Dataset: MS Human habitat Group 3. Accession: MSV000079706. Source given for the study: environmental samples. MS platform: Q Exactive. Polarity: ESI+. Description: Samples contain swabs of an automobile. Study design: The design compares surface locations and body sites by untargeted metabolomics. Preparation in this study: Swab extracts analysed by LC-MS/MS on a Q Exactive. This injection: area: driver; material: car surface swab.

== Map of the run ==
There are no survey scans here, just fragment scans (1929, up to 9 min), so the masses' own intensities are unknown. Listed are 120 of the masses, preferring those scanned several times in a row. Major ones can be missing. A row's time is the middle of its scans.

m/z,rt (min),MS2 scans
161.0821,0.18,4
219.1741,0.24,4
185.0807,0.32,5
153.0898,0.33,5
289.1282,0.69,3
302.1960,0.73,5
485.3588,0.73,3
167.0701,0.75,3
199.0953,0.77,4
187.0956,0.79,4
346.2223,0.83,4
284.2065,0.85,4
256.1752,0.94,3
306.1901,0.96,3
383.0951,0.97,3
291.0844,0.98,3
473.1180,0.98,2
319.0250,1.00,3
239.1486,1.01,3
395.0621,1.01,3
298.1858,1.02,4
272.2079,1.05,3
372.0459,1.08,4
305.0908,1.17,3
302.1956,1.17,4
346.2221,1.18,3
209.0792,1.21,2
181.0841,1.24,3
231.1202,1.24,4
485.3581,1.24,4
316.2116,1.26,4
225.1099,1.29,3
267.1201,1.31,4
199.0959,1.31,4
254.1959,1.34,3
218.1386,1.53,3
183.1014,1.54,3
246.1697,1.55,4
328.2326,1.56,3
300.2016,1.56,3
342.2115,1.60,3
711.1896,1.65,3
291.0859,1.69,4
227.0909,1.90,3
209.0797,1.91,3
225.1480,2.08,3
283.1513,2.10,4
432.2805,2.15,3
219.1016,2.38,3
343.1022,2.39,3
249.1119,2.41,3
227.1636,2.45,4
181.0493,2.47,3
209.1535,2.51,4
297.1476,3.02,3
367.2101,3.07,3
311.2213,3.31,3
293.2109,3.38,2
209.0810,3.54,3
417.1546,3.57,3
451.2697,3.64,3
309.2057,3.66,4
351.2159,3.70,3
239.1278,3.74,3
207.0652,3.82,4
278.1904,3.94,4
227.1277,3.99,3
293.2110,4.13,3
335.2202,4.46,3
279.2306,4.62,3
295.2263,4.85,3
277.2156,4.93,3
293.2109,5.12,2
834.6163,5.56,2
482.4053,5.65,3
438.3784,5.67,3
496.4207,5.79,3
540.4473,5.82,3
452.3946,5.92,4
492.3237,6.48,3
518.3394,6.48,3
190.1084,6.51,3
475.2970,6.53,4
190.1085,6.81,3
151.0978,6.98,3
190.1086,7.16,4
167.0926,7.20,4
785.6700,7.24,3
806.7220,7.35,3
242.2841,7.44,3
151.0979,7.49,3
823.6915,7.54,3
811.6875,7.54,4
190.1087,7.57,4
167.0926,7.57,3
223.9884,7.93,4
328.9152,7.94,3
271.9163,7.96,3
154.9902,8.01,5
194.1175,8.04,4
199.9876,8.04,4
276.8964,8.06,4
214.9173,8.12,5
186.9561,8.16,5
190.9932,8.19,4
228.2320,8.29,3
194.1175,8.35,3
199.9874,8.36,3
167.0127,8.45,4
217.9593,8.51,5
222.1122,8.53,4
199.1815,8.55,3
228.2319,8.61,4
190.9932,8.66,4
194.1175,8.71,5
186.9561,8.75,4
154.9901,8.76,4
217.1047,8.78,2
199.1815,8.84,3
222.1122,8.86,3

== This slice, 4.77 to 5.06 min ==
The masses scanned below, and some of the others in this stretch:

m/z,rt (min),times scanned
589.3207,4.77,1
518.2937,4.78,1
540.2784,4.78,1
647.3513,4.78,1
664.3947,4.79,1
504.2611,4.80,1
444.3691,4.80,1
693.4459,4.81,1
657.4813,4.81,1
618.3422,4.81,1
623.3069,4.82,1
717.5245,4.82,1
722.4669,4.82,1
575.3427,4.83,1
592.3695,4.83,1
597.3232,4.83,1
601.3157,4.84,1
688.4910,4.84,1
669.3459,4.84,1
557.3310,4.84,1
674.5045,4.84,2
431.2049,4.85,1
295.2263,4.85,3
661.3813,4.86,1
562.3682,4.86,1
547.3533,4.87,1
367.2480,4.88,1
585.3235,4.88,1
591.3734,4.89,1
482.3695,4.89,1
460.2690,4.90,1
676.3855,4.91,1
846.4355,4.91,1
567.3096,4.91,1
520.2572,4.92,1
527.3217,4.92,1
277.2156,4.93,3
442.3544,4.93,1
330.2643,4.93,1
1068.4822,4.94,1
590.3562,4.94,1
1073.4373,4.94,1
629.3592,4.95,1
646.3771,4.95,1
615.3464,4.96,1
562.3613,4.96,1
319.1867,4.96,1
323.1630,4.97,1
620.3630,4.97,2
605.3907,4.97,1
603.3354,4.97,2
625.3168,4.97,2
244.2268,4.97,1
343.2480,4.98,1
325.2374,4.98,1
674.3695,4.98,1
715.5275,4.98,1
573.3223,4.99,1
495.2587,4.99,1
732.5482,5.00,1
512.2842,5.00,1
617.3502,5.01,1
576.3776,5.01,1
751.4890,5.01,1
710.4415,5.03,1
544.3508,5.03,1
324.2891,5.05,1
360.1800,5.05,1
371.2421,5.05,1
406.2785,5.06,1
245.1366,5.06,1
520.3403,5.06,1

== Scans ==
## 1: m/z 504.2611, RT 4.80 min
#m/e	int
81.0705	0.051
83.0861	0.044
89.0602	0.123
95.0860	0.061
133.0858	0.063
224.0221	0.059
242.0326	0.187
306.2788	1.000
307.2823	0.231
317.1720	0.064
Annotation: Tentative composition C24H42NO8S+.
Annotated peaks:
81.0705 C6H9+
83.0861 C6H11+
89.0602 C4H9O2+
95.0860 C7H11+
224.0221 C6H10NO6S+
242.0326 C6H12NO7S+
306.2788 C20H36NO+
Ranked candidates:
CCCCCCCCCCCCCC=CC=CC(=O)NCCOC(=O)CC(C(=O)O)S(=O)(=O)O as [M+H]+ (20%)
CCCCCCC(O)CC=CCCCCCCCC(=O)NCCOC(=O)C(CC(=O)O)S(=O)(=O)O as [M+H-H2O]+ (3%)
not listed (77%)

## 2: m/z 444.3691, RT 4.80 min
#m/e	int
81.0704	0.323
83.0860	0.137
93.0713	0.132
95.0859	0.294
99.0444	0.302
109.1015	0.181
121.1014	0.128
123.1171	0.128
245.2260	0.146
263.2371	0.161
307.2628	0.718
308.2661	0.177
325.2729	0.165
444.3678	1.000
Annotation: Small ions: 123.1171 C9H15+, 121.1014 C9H13+, 109.1015 C8H13+, 99.0444 C5H7O2+, 95.0859 C7H11+, 83.0860 C6H11+, 81.0704 C6H9+. Ranked ion formulas (unconfirmed): C25H50NO5+ 0.24. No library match.

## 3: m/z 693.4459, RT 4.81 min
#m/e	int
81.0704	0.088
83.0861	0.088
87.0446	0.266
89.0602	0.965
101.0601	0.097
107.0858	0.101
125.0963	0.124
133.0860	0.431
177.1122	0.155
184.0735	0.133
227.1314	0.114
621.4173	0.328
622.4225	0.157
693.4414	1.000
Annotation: Small ions: 107.0858 C8H11+, 101.0601 C5H9O2+, 89.0602 C4H9O2+, 87.0446 C4H7O2+, 83.0861 C6H11+, 81.0704 C6H9+. Formula: undetermined. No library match.

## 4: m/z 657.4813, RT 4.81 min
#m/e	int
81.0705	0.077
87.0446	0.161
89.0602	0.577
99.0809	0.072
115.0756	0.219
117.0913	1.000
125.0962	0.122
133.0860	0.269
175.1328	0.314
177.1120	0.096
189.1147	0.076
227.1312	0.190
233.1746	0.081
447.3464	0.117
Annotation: [M+H]+ of C33H68O12, probably PPG (11), CC(O)COC(C)COC(C)COC(C)COC(C)COC(C)COC(C)COC(C)COC(C)COC(C)COC(C)CO. A better scan would help confirm this.
Annotated peaks:
81.0705 C6H9+
87.0446 C4H7O2+
89.0602 C4H9O2+
99.0809 C6H11O+
115.0756 C6H11O2+
117.0913 C6H13O2+
125.0962 C8H13O+
175.1328 C9H19O3+
177.1120 C8H17O4+
233.1746 C12H25O4+
Ranked candidates for C33H68O12 [M+H]+:
PPG (11), CC(O)COC(C)COC(C)COC(C)COC(C)COC(C)COC(C)COC(C)COC(C)COC(C)COC(C)CO (71%)
not listed (29%)

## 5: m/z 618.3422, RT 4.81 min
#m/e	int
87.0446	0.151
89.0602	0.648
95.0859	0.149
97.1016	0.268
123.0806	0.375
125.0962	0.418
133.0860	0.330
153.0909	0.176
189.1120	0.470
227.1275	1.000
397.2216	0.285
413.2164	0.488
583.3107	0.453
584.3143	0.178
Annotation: Small ions: 97.1016 C7H13+, 95.0859 C7H11+, 89.0602 C4H9O2+, 87.0446 C4H7O2+. Formula: undetermined. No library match.

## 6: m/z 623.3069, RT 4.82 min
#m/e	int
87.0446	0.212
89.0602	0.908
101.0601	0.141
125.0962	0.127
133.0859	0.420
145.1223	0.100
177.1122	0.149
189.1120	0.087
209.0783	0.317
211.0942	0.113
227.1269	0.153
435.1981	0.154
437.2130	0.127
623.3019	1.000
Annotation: Ion C30H48NaO12+, likely [M+Na]+ of C30H48O12; structure open. This ion alone may not settle the call.
Annotated peaks:
87.0446 C4H7O2+
89.0602 C4H9O2+
101.0601 C5H9O2+
125.0962 C8H13O+
145.1223 C8H17O2+
177.1122 C8H17O4+
189.1120 C9H17O4+
209.0783 C9H14NaO4+
211.0942 C9H16NaO4+
435.1981 C21H32NaO8+
437.2130 C21H34NaO8+
623.3019 C30H48NaO12+ precursor

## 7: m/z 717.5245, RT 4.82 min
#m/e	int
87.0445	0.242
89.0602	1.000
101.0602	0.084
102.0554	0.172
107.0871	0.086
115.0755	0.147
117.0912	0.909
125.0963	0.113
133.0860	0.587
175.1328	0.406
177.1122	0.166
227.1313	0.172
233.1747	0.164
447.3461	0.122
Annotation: Small ions: 102.0554 C4H8NO2+, 101.0602 C5H9O2+, 89.0602 C4H9O2+, 87.0445 C4H7O2+. Formula: undetermined. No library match.

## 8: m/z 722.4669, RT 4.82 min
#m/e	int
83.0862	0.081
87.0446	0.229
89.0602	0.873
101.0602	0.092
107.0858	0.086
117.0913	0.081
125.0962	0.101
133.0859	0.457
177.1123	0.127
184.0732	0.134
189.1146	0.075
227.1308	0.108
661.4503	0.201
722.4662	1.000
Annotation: Small ions: 117.0913 C6H13O2+, 107.0858 C8H11+, 101.0602 C5H9O2+, 89.0602 C4H9O2+, 87.0446 C4H7O2+, 83.0862 C6H11+. Ranked ion formulas (unconfirmed): C36H68NO13+ 0.31. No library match.

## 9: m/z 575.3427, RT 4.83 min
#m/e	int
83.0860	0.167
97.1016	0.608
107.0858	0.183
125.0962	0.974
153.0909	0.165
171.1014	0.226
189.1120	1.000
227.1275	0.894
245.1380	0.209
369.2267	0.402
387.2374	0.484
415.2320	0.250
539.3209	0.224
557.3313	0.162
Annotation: Tentative composition C29H51O11+.
Annotated peaks:
83.0860 C6H11+
97.1016 C7H13+
107.0858 C8H11+
125.0962 C8H13O+
153.0909 C9H13O2+
171.1014 C9H15O3+
189.1120 C9H17O4+
227.1275 C12H19O4+
245.1380 C12H21O5+
369.2267 C20H33O6+
387.2374 C20H35O7+
415.2320 C21H35O8+
539.3209 C29H47O9+ (2 H2O lost)
557.3313 C29H49O10+ (H2O lost)

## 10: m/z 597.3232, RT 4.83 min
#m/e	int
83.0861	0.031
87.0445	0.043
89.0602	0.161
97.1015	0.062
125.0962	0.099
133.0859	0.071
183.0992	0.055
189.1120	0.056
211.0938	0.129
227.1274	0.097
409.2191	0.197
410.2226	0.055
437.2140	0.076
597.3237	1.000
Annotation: Tentative composition C29H50NaO11+.
Annotated peaks:
83.0861 C6H11+
87.0445 C4H7O2+
89.0602 C4H9O2+
97.1015 C7H13+
125.0962 C8H13O+
183.0992 C8H16NaO3+
189.1120 C9H17O4+
211.0938 C9H16NaO4+
227.1274 C12H19O4+
409.2191 C20H34NaO7+
437.2140 C21H34NaO8+
597.3237 C29H50NaO11+ precursor

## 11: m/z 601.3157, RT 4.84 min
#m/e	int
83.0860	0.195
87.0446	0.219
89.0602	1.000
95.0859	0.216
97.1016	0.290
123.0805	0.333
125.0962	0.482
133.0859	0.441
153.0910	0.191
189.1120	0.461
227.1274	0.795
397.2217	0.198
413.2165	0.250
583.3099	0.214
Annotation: Small ions: 97.1016 C7H13+, 95.0859 C7H11+, 89.0602 C4H9O2+, 87.0446 C4H7O2+, 83.0860 C6H11+. Formula: undetermined. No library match.

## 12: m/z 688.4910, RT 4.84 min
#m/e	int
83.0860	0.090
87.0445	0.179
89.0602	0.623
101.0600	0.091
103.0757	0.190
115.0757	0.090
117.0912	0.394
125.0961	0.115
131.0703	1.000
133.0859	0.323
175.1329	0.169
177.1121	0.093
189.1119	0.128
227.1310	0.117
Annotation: Ranked ion formulas (unconfirmed): C37H71NO8P+ 0.77. Top candidate: [M+H]+ of C37H70NO8P. Assuming C37H71NO8P+: peaks explained: 189.1119 C9H17O4+, 175.1329 C9H19O3+, 131.0703 C6H11O3+, 125.0961 C8H13O+, 117.0912 C6H13O2+, 115.0757 C6H11O2+, 103.0757 C5H11O2+, 101.0600 C5H9O2+, 87.0445 C4H7O2+, 83.0860 C6H11+. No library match.

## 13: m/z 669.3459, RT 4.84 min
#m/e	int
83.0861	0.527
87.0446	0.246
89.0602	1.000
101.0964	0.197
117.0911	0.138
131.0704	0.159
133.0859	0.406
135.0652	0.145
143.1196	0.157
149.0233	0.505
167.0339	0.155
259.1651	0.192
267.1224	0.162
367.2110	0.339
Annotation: Small ions: 101.0964 C6H13O+, 89.0602 C4H9O2+, 87.0446 C4H7O2+, 83.0861 C6H11+. Formula: undetermined. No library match.

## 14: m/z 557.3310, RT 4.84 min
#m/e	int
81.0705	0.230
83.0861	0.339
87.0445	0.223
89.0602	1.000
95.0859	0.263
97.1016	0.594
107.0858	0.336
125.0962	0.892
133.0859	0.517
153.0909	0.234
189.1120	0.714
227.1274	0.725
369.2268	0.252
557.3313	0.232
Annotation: Ion formula C29H49O10+; adduct and structure open. This ion alone may not settle the call.
Annotated peaks:
81.0705 C6H9+
83.0861 C6H11+
87.0445 C4H7O2+
89.0602 C4H9O2+
95.0859 C7H11+
97.1016 C7H13+
107.0858 C8H11+
125.0962 C8H13O+
153.0909 C9H13O2+
189.1120 C9H17O4+
227.1274 C12H19O4+
369.2268 C20H33O6+
557.3313 C29H49O10+ precursor

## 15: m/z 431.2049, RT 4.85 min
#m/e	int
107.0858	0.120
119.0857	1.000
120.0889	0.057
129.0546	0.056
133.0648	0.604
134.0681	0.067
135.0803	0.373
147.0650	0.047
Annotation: Tentative composition C24H31O7+.
Annotated peaks:
107.0858 C8H11+
119.0857 C9H11+
129.0546 C6H9O3+
133.0648 C9H9O+
135.0803 C9H11O+
147.0650 C6H11O4+

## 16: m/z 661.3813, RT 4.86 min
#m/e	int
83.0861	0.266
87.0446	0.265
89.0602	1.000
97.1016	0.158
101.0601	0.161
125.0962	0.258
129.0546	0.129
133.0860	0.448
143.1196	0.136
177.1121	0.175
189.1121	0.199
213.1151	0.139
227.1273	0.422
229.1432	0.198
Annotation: Small ions: 101.0601 C5H9O2+, 97.1016 C7H13+, 89.0602 C4H9O2+, 87.0446 C4H7O2+, 83.0861 C6H11+. Formula: undetermined. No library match.

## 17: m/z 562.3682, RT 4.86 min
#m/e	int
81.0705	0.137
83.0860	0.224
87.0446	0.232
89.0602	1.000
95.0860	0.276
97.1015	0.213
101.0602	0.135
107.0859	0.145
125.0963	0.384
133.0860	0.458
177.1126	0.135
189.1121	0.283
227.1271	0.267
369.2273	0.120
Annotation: Small ions: 107.0859 C8H11+, 101.0602 C5H9O2+, 97.1015 C7H13+, 95.0860 C7H11+, 89.0602 C4H9O2+, 87.0446 C4H7O2+, 83.0860 C6H11+, 81.0705 C6H9+. Formula: undetermined. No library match.

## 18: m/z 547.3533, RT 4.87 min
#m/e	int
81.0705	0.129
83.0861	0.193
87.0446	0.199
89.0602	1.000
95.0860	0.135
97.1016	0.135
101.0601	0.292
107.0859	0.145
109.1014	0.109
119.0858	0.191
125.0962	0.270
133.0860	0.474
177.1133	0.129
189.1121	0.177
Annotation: Small ions: 119.0858 C9H11+, 109.1014 C8H13+, 107.0859 C8H11+, 101.0601 C5H9O2+, 97.1016 C7H13+, 95.0860 C7H11+, 89.0602 C4H9O2+, 87.0446 C4H7O2+, 83.0861 C6H11+, 81.0705 C6H9+. Formula: undetermined. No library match.

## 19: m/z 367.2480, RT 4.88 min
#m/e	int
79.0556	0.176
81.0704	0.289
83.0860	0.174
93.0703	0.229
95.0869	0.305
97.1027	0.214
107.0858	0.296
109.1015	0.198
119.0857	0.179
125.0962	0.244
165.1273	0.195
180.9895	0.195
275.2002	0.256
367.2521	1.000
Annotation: Small ions: 119.0857 C9H11+, 109.1015 C8H13+, 107.0858 C8H11+, 93.0703 C7H9+, 83.0860 C6H11+, 81.0704 C6H9+. Formula: undetermined. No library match.

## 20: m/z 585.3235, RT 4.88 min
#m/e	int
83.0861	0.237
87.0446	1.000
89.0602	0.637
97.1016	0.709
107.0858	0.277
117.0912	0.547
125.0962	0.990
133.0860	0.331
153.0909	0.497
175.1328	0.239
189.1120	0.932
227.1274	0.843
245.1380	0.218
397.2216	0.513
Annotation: Tentative composition C30H49O11+. This ion alone may not settle the call.
Annotated peaks:
83.0861 C6H11+
87.0446 C4H7O2+
89.0602 C4H9O2+
97.1016 C7H13+
107.0858 C8H11+
117.0912 C6H13O2+
125.0962 C8H13O+
153.0909 C9H13O2+
175.1328 C9H19O3+
189.1120 C9H17O4+
227.1274 C12H19O4+
245.1380 C12H21O5+
397.2216 C21H33O7+

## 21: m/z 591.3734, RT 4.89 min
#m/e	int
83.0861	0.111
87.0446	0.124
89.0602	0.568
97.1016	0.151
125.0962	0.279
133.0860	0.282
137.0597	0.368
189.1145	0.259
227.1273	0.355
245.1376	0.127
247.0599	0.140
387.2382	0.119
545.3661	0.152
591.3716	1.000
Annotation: Small ions: 97.1016 C7H13+, 89.0602 C4H9O2+, 87.0446 C4H7O2+, 83.0861 C6H11+. Ranked ion formulas (unconfirmed): C31H51N4O7+ 0.28. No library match.

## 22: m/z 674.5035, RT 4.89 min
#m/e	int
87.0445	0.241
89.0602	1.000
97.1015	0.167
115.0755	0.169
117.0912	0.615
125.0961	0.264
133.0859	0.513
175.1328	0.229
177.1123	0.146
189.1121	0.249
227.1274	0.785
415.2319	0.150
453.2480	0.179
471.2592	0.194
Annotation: [M+NH4]+ of C33H68O12; best candidate, uncertain: PPG (11), CC(O)COC(C)COC(C)COC(C)COC(C)COC(C)COC(C)COC(C)COC(C)COC(C)COC(C)CO. A better scan would help confirm this.
Annotated peaks:
87.0445 C4H7O2+
89.0602 C4H9O2+
97.1015 C7H13+
115.0755 C6H11O2+
117.0912 C6H13O2+
125.0961 C8H13O+
175.1328 C9H19O3+
177.1123 C8H17O4+
189.1121 C9H17O4+
227.1274 C12H19O4+
Ranked candidates for C33H68O12 [M+NH4]+:
PPG (11), CC(O)COC(C)COC(C)COC(C)COC(C)COC(C)COC(C)COC(C)COC(C)COC(C)COC(C)CO (63%)
not listed (37%)

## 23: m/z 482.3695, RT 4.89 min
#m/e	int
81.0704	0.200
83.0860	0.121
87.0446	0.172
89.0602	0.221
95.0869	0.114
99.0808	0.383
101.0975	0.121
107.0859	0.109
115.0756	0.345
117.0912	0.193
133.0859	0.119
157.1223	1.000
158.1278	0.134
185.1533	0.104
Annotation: Ion C24H52NO8+, likely [M+NH4]+ of C24H48O8; structure open. A better scan would help confirm this.
Annotated peaks:
81.0704 C6H9+
83.0860 C6H11+
87.0446 C4H7O2+
89.0602 C4H9O2+
99.0808 C6H11O+
107.0859 C8H11+
115.0756 C6H11O2+
117.0912 C6H13O2+
157.1223 C9H17O2+
185.1533 C11H21O2+

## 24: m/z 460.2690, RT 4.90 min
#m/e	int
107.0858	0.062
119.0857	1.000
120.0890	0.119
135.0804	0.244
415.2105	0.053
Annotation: Small ions: 119.0857 C9H11+, 107.0858 C8H11+. Formula: undetermined. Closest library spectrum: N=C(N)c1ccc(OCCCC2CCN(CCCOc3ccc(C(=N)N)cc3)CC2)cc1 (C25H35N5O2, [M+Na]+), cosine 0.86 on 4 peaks; too weak to name it.

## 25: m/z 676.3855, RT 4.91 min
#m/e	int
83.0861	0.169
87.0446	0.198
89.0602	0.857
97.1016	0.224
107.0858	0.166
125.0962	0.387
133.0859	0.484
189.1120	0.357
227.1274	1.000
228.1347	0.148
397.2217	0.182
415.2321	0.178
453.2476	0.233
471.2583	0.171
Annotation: Small ions: 107.0858 C8H11+, 97.1016 C7H13+, 89.0602 C4H9O2+, 87.0446 C4H7O2+, 83.0861 C6H11+. Ranked ion formulas (unconfirmed): C40H54NO8+ 0.15. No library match.

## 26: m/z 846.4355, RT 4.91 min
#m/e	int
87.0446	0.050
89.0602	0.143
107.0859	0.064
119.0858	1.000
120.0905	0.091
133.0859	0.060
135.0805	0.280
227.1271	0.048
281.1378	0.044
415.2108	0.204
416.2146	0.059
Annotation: Small ions: 119.0858 C9H11+, 107.0859 C8H11+, 89.0602 C4H9O2+, 87.0446 C4H7O2+. Formula: undetermined. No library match.

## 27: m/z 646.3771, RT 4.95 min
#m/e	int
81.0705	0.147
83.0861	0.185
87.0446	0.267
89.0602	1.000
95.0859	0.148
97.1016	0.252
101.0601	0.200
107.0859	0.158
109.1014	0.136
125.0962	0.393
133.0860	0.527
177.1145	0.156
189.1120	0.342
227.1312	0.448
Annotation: Small ions: 109.1014 C8H13+, 107.0859 C8H11+, 101.0601 C5H9O2+, 97.1016 C7H13+, 95.0859 C7H11+, 89.0602 C4H9O2+, 87.0446 C4H7O2+, 83.0861 C6H11+, 81.0705 C6H9+. Ranked ion formulas (unconfirmed): C32H56NO12+ 0.18; C30H57NNaO12+ 0.08. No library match.

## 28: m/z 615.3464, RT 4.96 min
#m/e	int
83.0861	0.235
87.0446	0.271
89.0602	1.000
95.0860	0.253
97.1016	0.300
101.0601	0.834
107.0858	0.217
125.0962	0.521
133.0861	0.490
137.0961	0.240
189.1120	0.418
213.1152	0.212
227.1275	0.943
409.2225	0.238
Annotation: Small ions: 107.0858 C8H11+, 101.0601 C5H9O2+, 97.1016 C7H13+, 95.0860 C7H11+, 89.0602 C4H9O2+, 87.0446 C4H7O2+, 83.0861 C6H11+. Formula: undetermined. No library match.

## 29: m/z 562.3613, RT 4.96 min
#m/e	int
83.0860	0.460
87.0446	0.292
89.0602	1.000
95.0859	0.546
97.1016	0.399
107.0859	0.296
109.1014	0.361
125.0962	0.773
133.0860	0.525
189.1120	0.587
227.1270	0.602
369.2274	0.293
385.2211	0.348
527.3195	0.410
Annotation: Small ions: 109.1014 C8H13+, 107.0859 C8H11+, 97.1016 C7H13+, 95.0859 C7H11+, 89.0602 C4H9O2+, 87.0446 C4H7O2+, 83.0860 C6H11+. Ranked ion formulas (unconfirmed): C28H52NO10+ 0.21; C27H53N3O7P+ 0.11. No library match.

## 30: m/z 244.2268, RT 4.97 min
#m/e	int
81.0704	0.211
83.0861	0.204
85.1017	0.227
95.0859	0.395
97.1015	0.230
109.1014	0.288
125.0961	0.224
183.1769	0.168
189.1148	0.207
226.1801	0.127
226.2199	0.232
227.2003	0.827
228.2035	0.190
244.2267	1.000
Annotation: Ion formula C14H30NO2+; adduct and structure open. Likely class: Organonitrogen compounds.
Annotated peaks:
81.0704 C6H9+
83.0861 C6H11+
85.1017 C6H13+
95.0859 C7H11+
97.1015 C7H13+
109.1014 C8H13+
125.0961 C8H13O+
227.2003 C14H27O2+ (NH3 lost)
244.2267 C14H30NO2+ precursor

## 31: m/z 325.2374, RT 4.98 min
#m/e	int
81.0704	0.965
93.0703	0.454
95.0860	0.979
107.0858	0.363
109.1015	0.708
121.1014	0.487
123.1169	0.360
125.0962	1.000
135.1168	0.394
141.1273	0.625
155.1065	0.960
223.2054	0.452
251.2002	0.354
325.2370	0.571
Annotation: Ion formula C19H33O4+; adduct and structure open.
Annotated peaks:
81.0704 C6H9+
93.0703 C7H9+
95.0860 C7H11+
107.0858 C8H11+
109.1015 C8H13+
121.1014 C9H13+
123.1169 C9H15+
125.0962 C8H13O+
135.1168 C10H15+
141.1273 C9H17O+
155.1065 C9H15O2+
223.2054 C15H27O+
251.2002 C16H27O2+ (C3H6O2 lost)
325.2370 C19H33O4+ precursor

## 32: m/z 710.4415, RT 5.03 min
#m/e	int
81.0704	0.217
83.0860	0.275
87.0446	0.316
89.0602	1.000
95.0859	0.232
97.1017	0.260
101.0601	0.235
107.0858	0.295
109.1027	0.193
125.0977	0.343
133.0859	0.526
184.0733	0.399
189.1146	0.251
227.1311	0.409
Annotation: Small ions: 107.0858 C8H11+, 101.0601 C5H9O2+, 97.1017 C7H13+, 95.0859 C7H11+, 89.0602 C4H9O2+, 87.0446 C4H7O2+, 83.0860 C6H11+, 81.0704 C6H9+. Formula: undetermined. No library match.

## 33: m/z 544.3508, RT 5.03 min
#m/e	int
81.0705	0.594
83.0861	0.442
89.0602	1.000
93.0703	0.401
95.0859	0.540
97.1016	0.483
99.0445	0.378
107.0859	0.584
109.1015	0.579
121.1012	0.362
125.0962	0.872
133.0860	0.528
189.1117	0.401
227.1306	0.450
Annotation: Tentative composition C28H50NO9+.
Annotated peaks:
81.0705 C6H9+
83.0861 C6H11+
89.0602 C4H9O2+
93.0703 C7H9+
95.0859 C7H11+
97.1016 C7H13+
99.0445 C5H7O2+
107.0859 C8H11+
109.1015 C8H13+
121.1012 C9H13+
125.0962 C8H13O+
189.1117 C9H17O4+
227.1306 C15H17NO+•

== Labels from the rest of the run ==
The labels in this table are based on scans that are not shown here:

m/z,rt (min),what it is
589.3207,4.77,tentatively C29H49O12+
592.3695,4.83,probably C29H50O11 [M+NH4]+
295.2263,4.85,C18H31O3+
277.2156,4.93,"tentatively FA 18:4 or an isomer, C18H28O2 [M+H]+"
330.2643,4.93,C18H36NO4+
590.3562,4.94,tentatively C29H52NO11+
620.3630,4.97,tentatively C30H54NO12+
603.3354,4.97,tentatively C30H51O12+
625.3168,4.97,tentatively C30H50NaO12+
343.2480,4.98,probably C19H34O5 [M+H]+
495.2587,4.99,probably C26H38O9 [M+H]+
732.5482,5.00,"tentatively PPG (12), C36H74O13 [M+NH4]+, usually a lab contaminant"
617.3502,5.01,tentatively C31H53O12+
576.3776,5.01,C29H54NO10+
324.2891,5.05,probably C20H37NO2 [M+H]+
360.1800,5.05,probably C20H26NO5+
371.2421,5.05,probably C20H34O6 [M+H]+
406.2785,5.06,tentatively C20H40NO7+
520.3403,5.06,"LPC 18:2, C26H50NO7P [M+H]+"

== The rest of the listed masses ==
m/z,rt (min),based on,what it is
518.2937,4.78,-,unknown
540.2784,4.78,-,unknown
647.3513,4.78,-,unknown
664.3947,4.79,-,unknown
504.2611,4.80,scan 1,tentatively C24H42NO8S+
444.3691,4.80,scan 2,unknown
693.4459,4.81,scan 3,unknown
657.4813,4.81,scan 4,"likely PPG (11), C33H68O12 [M+H]+, usually a lab contaminant"
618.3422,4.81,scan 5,unknown
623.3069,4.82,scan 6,probably C30H48O12 [M+Na]+
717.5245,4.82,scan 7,unknown
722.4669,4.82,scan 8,unknown
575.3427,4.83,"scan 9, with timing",probably [M+H]+ of the molecule that gives 592.3695 (C29H50O11)
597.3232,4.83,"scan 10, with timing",probably [M+Na]+ of the molecule that gives 592.3695 (C29H50O11)
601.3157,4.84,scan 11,unknown
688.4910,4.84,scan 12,unknown
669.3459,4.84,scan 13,unknown
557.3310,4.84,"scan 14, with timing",probably [M+H-H2O]+ of the molecule that gives 592.3695 (C29H50O11)
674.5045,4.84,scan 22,"tentatively PPG (11), C33H68O12 [M+NH4]+, usually a lab contaminant"
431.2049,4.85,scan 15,tentatively C24H31O7+
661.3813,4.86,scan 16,unknown
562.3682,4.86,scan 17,unknown
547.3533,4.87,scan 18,unknown
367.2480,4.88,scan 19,unknown
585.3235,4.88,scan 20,tentatively C30H49O11+
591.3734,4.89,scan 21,unknown
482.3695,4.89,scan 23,probably C24H48O8 [M+NH4]+
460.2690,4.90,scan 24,unknown
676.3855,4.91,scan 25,unknown
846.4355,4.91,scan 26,unknown
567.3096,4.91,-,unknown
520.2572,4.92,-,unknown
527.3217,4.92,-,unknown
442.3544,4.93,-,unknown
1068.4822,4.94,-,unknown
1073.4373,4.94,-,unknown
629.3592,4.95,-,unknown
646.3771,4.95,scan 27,unknown
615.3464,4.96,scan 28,unknown
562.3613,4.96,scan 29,unknown
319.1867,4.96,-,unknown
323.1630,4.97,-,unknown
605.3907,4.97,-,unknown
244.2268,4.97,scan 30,C14H30NO2+
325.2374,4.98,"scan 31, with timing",probably [M+H-H2O]+ of the molecule that gives 343.2480 (C19H34O5)
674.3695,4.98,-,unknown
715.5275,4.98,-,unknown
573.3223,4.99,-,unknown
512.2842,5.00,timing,probably [M+NH4]+ of the molecule that gives 495.2587 (C26H38O9)
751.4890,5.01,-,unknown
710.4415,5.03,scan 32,unknown
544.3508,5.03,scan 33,tentatively C28H50NO9+
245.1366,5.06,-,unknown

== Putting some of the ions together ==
- At 4.83 min, 4 masses probably come from one molecule, C29H50O11: 592.3695 [M+NH4]+, 575.3427 [M+H]+, 597.3232 [M+Na]+ and 557.3310 [M+H-H2O]+.
- At 4.98 min, 2 masses probably come from one molecule, C19H34O5: 343.2480 [M+H]+ and 325.2374 [M+H-H2O]+.
- At 4.99 min, 2 masses probably come from one molecule, C26H38O9: 495.2587 [M+H]+ and 512.2842 [M+NH4]+.